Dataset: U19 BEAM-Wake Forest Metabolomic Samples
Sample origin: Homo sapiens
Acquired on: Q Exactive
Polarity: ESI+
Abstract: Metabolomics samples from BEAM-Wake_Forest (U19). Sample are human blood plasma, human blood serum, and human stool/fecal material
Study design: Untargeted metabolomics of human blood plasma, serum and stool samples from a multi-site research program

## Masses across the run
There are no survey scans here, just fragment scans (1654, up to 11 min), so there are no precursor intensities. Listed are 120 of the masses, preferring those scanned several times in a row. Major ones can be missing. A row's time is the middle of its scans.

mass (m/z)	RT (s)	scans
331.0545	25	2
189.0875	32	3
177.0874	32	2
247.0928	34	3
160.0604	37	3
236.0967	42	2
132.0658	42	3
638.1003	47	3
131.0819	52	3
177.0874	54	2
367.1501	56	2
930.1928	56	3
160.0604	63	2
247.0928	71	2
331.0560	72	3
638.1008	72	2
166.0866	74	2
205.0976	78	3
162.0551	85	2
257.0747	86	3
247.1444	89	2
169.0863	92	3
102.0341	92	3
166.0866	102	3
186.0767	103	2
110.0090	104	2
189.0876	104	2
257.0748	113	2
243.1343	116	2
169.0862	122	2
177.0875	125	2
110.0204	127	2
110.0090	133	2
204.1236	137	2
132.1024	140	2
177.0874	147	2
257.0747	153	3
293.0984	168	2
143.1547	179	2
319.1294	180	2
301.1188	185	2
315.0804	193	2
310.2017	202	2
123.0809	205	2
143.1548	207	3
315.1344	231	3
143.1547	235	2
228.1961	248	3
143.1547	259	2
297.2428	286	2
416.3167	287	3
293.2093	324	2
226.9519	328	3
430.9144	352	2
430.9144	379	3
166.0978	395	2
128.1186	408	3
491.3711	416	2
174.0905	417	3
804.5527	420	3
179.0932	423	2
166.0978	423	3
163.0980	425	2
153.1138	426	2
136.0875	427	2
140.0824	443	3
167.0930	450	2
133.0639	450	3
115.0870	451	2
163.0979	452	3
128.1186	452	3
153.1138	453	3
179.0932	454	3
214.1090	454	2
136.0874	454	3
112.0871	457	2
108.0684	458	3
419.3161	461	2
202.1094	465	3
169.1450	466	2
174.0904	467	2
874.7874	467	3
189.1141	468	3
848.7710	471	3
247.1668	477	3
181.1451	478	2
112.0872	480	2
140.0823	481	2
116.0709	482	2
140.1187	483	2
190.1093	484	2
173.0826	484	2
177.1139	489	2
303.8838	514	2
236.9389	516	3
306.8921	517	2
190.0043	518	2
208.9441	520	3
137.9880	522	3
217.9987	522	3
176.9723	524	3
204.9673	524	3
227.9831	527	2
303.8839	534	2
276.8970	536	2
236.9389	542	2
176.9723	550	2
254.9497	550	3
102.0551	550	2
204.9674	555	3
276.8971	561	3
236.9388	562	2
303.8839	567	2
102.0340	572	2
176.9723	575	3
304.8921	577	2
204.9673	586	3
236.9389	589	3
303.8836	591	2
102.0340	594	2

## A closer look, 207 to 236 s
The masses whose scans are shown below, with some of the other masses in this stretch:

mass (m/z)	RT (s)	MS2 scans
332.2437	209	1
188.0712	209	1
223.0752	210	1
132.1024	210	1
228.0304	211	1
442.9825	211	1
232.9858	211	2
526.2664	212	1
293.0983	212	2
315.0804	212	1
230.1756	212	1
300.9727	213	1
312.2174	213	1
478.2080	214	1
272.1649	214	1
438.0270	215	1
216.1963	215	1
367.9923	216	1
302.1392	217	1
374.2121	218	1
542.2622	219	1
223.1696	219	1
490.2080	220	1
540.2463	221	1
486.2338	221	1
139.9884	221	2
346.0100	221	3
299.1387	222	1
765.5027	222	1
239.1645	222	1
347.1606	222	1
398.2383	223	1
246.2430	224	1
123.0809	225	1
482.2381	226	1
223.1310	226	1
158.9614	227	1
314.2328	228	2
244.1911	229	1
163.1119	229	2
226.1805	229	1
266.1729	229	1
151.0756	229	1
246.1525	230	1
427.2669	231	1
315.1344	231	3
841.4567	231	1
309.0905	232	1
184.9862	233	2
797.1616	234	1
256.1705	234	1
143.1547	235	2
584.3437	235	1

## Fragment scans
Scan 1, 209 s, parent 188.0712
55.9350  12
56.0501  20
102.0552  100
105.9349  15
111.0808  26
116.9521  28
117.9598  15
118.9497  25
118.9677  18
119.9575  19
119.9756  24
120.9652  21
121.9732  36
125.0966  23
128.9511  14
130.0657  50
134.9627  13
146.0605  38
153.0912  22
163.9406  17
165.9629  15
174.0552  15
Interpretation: Ion formula probably C11H10NO2+. This scan alone may not settle the call. Much of the strong signal is not assigned to this ion.

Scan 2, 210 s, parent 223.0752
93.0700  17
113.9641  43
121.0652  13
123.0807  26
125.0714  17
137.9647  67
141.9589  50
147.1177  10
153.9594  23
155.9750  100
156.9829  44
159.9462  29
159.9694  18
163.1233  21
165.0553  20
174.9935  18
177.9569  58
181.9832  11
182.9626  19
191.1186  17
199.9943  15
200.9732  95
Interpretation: Low-mass fragments fit 121.0652 C8H9O+.

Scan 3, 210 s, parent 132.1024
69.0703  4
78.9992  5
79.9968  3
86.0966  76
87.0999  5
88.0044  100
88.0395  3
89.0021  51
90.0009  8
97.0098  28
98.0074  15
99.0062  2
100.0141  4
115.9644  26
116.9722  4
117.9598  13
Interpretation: Likely formula C6H13NO2 ([M+H]+, ion C6H14NO2+). Much of the strong signal is not assigned to this ion.

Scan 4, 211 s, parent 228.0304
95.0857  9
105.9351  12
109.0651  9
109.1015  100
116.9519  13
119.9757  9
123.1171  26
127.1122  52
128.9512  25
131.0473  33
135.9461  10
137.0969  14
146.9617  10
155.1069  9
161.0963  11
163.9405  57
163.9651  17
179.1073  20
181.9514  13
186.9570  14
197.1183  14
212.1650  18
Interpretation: Not annotated.

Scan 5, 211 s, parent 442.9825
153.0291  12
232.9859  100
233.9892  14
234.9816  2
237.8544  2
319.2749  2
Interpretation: Likely inorganic or metal-containing ion.

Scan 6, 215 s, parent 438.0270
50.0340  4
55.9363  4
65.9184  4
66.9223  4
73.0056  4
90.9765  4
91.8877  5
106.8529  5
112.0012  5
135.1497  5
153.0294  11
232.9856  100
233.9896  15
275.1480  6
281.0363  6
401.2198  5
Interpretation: Likely inorganic or metal-containing ion.

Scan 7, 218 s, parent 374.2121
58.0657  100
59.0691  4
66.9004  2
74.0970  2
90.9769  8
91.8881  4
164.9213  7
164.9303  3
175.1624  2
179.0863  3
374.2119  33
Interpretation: Ranked ion formulas (unconfirmed): C25H28NO2+ 0.74. Low-mass fragments fit 58.0657 C3H8N+.

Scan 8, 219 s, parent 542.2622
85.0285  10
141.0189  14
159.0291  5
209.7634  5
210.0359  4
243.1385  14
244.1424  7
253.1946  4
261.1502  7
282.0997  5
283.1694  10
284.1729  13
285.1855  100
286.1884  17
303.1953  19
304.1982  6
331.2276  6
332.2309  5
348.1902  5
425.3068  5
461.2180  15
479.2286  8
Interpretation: Ion formula probably C26H40NO11+.
Annotated peaks:
479.2286 C25H35O9+ (loss of CH5NO2)
461.2180 C25H33O8+
331.2276 C21H31O3+
303.1953 C19H27O3+
285.1855 C19H25O2+
283.1694 C19H23O2+
243.1385 C16H19O2+
159.0291 C6H7O5+
141.0189 C6H5O4+
85.0285 C4H5O2+

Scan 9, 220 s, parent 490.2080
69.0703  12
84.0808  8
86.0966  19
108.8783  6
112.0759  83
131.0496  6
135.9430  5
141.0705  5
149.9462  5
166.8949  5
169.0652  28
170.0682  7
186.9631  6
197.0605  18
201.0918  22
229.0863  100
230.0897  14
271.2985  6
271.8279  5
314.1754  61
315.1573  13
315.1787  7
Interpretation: Likely formula C25H31NO9 ([M+H]+, ion C25H32NO9+).
Annotated peaks:
314.1754 C19H24NO3+
229.0863 C14H13O3+
201.0918 C13H13O2+
197.0605 C13H9O2+
169.0652 C12H9O+
141.0705 C11H9+
131.0496 C9H7O+
112.0759 C6H10NO+
86.0966 C5H12N+
84.0808 C5H10N+
69.0703 C5H9+
Candidates for C25H31NO9 [M+H]+, with the chance of each:
COc1cc(C=CC=CC=CC(=O)N2CCCCC2)ccc1OC1OC(C(=O)O)C(O)C(O)C1O (in silico) (0.15)
something else (0.85)

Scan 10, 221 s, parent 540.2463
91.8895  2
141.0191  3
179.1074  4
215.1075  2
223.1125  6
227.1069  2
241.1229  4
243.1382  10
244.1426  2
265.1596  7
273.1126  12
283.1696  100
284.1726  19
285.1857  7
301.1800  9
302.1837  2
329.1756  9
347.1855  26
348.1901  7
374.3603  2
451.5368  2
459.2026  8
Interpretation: Ion formula probably C26H38NO11+.
Annotated peaks:
459.2026 C25H31O8+
347.1855 C20H27O5+
329.1756 C20H25O4+
301.1800 C19H25O3+
285.1857 C19H25O2+
283.1696 C19H23O2+
273.1126 C16H17O4+
265.1596 C19H21O+
243.1382 C16H19O2+
223.1125 C16H15O+
179.1074 C11H15O2+

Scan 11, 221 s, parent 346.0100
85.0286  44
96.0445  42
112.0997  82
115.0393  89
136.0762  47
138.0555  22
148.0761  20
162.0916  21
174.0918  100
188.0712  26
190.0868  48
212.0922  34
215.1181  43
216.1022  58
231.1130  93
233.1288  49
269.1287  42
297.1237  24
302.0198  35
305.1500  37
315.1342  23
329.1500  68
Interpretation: Mass differences fit CO2 to 302.0198. Low-mass fragments fit 138.0555 C7H8NO2+, 136.0762 C8H10NO+, 115.0393 C5H7O3+, 96.0445 C5H6NO+, 85.0286 C4H5O2+. Commonly read as 136.0762 (tyrosine immonium), though other structures fit.

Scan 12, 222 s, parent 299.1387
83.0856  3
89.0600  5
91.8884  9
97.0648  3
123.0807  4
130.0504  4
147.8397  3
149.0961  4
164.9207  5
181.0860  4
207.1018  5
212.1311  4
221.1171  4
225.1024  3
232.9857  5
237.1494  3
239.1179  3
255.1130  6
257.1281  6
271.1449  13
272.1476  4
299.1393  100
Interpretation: Ion formula probably C17H19N2O3+. This scan alone may not settle the call.
Annotated peaks:
299.1393 C17H19N2O3+ (precursor)
271.1449 C16H19N2O2+ (loss of CO)
257.1281 C15H17N2O2+ (loss of C2H2O)
255.1130 C15H15N2O2+ (loss of C2H4O)
239.1179 C15H15N2O+ (loss of C2H4O2)
225.1024 C14H13N2O+ (loss of C3H6O2)
221.1171 C13H17O3+ (loss of C4H2N2)
212.1311 C14H16N2+•
207.1018 C12H15O3+ (loss of C5H4N2)
181.0860 C10H13O3+
149.0961 C10H13O+
130.0504 C5H8NO3+
123.0807 C8H11O+
97.0648 C6H9O+
83.0856 C6H11+

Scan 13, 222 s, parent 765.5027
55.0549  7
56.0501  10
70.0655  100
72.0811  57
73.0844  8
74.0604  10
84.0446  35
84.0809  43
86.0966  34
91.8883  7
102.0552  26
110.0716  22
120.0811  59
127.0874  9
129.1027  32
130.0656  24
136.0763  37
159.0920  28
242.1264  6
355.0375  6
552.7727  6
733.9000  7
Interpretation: Low-mass fragments fit 159.0920 C10H11N2+, 136.0763 C8H10NO+, 130.0656 C9H8N+, 129.1027 C6H13N2O+, 127.0874 C6H11N2O+, 120.0811 C8H10N+, 110.0716 C5H8N3+, 102.0552 C4H8NO2+, 86.0966 C5H12N+, 84.0809 C5H10N+, 84.0446 C4H6NO+, 74.0604 C3H8NO+, 72.0811 C4H10N+, 70.0655 C4H8N+, 56.0501 C3H6N+, 55.0549 C4H7+. Commonly read as 159.0920 (tryptophan immonium), 136.0763 (tyrosine immonium), 130.0656 (indole methylene), though other structures fit.

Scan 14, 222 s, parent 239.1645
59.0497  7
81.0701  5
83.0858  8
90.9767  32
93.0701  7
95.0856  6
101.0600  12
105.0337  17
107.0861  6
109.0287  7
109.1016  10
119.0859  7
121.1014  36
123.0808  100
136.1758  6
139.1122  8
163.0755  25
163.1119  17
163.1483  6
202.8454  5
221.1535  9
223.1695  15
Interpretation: Likely formula C14H22O3 ([M+H]+, ion C14H23O3+).
Annotated peaks:
221.1535 C14H21O2+ (loss of H2O)
163.1483 C12H19+ (loss of C2H4O3)
163.1119 C11H15O+ (loss of C3H8O2)
139.1122 C9H15O+
123.0808 C8H11O+
121.1014 C9H13+
119.0859 C9H11+
109.1016 C8H13+
109.0287 C6H5O2+
107.0861 C8H11+
105.0337 C7H5O+
101.0600 C5H9O2+
95.0856 C7H11+
93.0701 C7H9+
83.0858 C6H11+
81.0701 C6H9+
59.0497 C3H7O+
Candidates for C14H22O3 [M+H]+, with the chance of each:
2-[(3S,4R)-4-methyl-2-oxo-3-(3-oxobutyl)cyclohexyl]propanal, CC(=O)CCC1C(=O)C(C(C)C=O)CCC1C (0.10)
CC(=O)CC=C=C1C(C)(C)CC(O)CC1(C)O (0.03)
something else (0.87)

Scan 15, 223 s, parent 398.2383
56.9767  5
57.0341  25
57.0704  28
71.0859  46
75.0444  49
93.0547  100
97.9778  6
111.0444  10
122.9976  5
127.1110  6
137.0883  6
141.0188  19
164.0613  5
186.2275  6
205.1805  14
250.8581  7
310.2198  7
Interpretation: Ranked ion formulas (unconfirmed): C17H36NO9+ 0.27. Low-mass fragments fit 141.0188 C6H5O4+, 111.0444 C6H7O2+, 93.0547 C3H9O3+, 75.0444 C3H7O2+, 71.0859 C5H11+, 57.0704 C4H9+, 57.0341 C3H5O+.

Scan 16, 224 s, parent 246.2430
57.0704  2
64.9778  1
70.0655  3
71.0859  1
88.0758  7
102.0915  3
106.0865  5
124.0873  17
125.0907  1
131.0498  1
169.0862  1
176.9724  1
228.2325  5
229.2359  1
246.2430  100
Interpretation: The ion is C14H32NO2+. Likely class: Fatty Acyls.
Annotated peaks:
246.2430 C14H32NO2+ (precursor)
228.2325 C14H30NO+ (loss of H2O)
71.0859 C5H11+
57.0704 C4H9+

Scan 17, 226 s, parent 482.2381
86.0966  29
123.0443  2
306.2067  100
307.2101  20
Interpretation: Mass differences fit C6H8O6 to 306.2067. Low-mass fragments fit 86.0966 C5H12N+. Commonly read as 86.0966 (leucine or isoleucine immonium), though other structures fit.

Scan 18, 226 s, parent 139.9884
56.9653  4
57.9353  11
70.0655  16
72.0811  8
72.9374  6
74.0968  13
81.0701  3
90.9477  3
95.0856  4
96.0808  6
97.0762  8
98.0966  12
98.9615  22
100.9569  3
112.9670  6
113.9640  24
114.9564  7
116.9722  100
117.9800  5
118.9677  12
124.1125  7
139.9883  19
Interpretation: Likely inorganic or metal-containing ion.

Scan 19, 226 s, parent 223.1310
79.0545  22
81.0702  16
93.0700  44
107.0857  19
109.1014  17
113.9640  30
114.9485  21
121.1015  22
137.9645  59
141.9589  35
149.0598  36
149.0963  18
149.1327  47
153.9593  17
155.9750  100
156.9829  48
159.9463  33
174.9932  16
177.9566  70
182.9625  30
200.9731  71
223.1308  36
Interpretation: The ion is C11H20NaO3+. This ion alone may not settle the call. Much of the strong signal is not assigned to this ion.

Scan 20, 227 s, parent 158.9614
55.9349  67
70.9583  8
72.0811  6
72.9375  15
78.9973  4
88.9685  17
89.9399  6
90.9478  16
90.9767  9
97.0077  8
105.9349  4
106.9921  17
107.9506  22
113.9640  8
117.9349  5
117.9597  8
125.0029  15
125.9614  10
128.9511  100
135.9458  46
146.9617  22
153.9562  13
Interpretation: Likely salt cluster ion.

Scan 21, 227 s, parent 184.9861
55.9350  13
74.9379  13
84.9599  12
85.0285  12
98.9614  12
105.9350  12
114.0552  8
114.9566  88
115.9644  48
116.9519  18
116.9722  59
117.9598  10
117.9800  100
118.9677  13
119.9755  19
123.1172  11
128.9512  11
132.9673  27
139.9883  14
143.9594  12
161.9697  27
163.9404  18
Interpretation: Likely inorganic or metal-containing ion.

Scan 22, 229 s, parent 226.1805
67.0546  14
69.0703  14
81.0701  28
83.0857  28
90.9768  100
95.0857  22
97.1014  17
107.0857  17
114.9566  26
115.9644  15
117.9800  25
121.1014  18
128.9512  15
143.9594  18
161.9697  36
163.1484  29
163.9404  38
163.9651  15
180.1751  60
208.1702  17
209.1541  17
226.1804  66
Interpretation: The ion is C13H24NO2+. This scan alone may not settle the call.
Annotated peaks:
226.1804 C13H24NO2+ (precursor)
209.1541 C13H21O2+ (loss of NH3)
208.1702 C13H22NO+ (loss of H2O)
180.1751 C12H22N+ (loss of CH2O2)
163.1484 C12H19+ (loss of CH5NO2)
121.1014 C9H13+
107.0857 C8H11+
97.1014 C7H13+
95.0857 C7H11+
83.0857 C6H11+
81.0701 C6H9+
69.0703 C5H9+
67.0546 C5H7+

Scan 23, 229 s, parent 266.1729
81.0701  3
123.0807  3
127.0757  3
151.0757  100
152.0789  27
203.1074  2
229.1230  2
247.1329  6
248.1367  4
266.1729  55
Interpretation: The ion is C13H25NNaO3+. This ion alone may not settle the call. Much of the strong signal is not assigned to this ion.

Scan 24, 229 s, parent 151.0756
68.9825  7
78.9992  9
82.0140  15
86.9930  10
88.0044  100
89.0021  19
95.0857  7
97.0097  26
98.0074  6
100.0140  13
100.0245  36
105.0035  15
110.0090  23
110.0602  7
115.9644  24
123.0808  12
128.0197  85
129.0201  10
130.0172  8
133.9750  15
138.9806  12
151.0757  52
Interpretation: The ion is C9H11O2+. This scan alone may not settle the call. Much of the strong signal is not assigned to this ion.

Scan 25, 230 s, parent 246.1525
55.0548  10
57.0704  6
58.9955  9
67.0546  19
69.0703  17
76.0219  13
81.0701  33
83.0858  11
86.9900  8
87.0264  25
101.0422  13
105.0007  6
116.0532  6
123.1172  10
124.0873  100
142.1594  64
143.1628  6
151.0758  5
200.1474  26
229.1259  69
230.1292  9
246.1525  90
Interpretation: The ion is C12H24NO2S+.
Annotated peaks:
246.1525 C12H24NO2S+ (precursor)
229.1259 C12H21O2S+ (loss of NH3)
200.1474 C11H22NS+ (loss of CH2O2)
142.1594 C9H20N+
123.1172 C9H15+
116.0532 C5H10NS+
105.0007 C3H5O2S+
101.0422 C5H9S+
87.0264 C4H7S+
86.9900 C3H3OS+
83.0858 C6H11+
81.0701 C6H9+
76.0219 C2H6NS+
69.0703 C5H9+
67.0546 C5H7+
58.9955 C2H3S+
57.0704 C4H9+
55.0548 C4H7+

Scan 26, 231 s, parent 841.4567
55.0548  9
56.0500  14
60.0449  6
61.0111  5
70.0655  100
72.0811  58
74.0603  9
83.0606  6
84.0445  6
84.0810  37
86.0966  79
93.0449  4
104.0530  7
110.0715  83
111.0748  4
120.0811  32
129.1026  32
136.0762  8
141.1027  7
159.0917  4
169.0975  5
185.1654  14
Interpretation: Low-mass fragments fit 141.1027 C7H13N2O+, 136.0762 C8H10NO+, 129.1026 C6H13N2O+, 120.0811 C8H10N+, 110.0715 C5H8N3+, 86.0966 C5H12N+, 84.0810 C5H10N+, 84.0445 C4H6NO+, 83.0606 C4H7N2+, 74.0603 C3H8NO+, 72.0811 C4H10N+, 70.0655 C4H8N+, 60.0449 C2H6NO+, 56.0500 C3H6N+, 55.0548 C4H7+. Commonly read as 120.0811 (phenylalanine immonium), 110.0715 (histidine immonium), 86.0966 (leucine or isoleucine immonium), though other structures fit.

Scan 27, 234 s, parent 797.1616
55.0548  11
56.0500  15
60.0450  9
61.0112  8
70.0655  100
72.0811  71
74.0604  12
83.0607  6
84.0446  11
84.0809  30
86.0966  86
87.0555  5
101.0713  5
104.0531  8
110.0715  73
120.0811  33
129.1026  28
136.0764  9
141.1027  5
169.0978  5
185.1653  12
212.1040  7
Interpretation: Low-mass fragments fit 169.0978 C8H13N2O2+, 141.1027 C7H13N2O+, 136.0764 C8H10NO+, 129.1026 C6H13N2O+, 120.0811 C8H10N+, 110.0715 C5H8N3+, 86.0966 C5H12N+, 84.0809 C5H10N+, 84.0446 C4H6NO+, 83.0607 C4H7N2+, 74.0604 C3H8NO+, 72.0811 C4H10N+, 70.0655 C4H8N+, 60.0450 C2H6NO+, 56.0500 C3H6N+, 55.0548 C4H7+. Commonly read as 120.0811 (phenylalanine immonium), 110.0715 (histidine immonium), 86.0966 (leucine or isoleucine immonium), though other structures fit.

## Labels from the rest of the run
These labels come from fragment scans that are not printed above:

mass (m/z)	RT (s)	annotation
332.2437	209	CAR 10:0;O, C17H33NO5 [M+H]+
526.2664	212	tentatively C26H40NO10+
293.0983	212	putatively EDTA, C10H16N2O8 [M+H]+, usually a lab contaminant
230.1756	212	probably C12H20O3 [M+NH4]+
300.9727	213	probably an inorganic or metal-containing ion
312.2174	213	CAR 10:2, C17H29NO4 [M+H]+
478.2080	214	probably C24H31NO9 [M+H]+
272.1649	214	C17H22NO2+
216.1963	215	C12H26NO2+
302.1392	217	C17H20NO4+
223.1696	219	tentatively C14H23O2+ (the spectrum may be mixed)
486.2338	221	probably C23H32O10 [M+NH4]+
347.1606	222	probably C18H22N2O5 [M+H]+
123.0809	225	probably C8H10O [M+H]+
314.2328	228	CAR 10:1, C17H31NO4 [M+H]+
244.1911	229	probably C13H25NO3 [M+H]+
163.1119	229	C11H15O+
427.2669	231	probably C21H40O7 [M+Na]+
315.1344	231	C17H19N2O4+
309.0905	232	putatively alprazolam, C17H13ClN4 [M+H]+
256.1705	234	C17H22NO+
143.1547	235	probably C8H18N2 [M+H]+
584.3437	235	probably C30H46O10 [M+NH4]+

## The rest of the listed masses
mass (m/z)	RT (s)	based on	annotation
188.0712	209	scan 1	tentatively C11H10NO2+ (the spectrum may be mixed)
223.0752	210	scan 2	unknown
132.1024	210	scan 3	probably C6H13NO2 [M+H]+ (the spectrum may be mixed)
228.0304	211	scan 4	unknown
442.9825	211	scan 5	probably an inorganic or metal-containing ion
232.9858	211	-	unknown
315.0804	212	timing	probably [M+Na]+ of the molecule that gives 293.0983 (putatively EDTA), usually a lab contaminant
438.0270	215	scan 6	probably an inorganic or metal-containing ion
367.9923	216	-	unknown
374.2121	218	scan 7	unknown
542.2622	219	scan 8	tentatively C26H40NO11+
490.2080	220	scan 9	probably C25H31NO9 [M+H]+
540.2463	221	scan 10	tentatively C26H38NO11+
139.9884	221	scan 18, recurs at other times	probably an inorganic or metal-containing ion (perhaps background, or a peak's tail)
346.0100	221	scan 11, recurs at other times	unknown (perhaps background, or a peak's tail)
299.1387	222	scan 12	tentatively C17H19N2O3+
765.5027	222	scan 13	unknown
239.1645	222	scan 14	probably C14H22O3 [M+H]+
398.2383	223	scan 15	unknown
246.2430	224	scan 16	C14H32NO2+
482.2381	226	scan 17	unknown
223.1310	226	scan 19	probably C11H20NaO3+ (the spectrum may be mixed)
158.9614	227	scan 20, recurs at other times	probably a salt cluster ion (perhaps background, or a peak's tail)
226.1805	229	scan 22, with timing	probably [M+H-H2O]+ of the molecule that gives 244.1911 (C13H25NO3)
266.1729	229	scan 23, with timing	probably [M+Na]+ of the molecule that gives 244.1911 (C13H25NO3)
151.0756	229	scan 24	probably C9H11O2+ (the spectrum may be mixed)
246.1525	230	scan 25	C12H24NO2S+
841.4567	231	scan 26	unknown
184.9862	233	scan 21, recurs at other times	probably an inorganic or metal-containing ion (perhaps background, or a peak's tail)
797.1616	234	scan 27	unknown

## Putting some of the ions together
- At 212 s, 2 masses probably come from one molecule, putatively EDTA (C10H16N2O8), usually a lab contaminant: 293.0983 [M+H]+ and 315.0804 [M+Na]+.
- At 229 s, 3 masses probably come from one molecule, C13H25NO3: 244.1911 [M+H]+, 266.1729 [M+Na]+ and 226.1805 [M+H-H2O]+.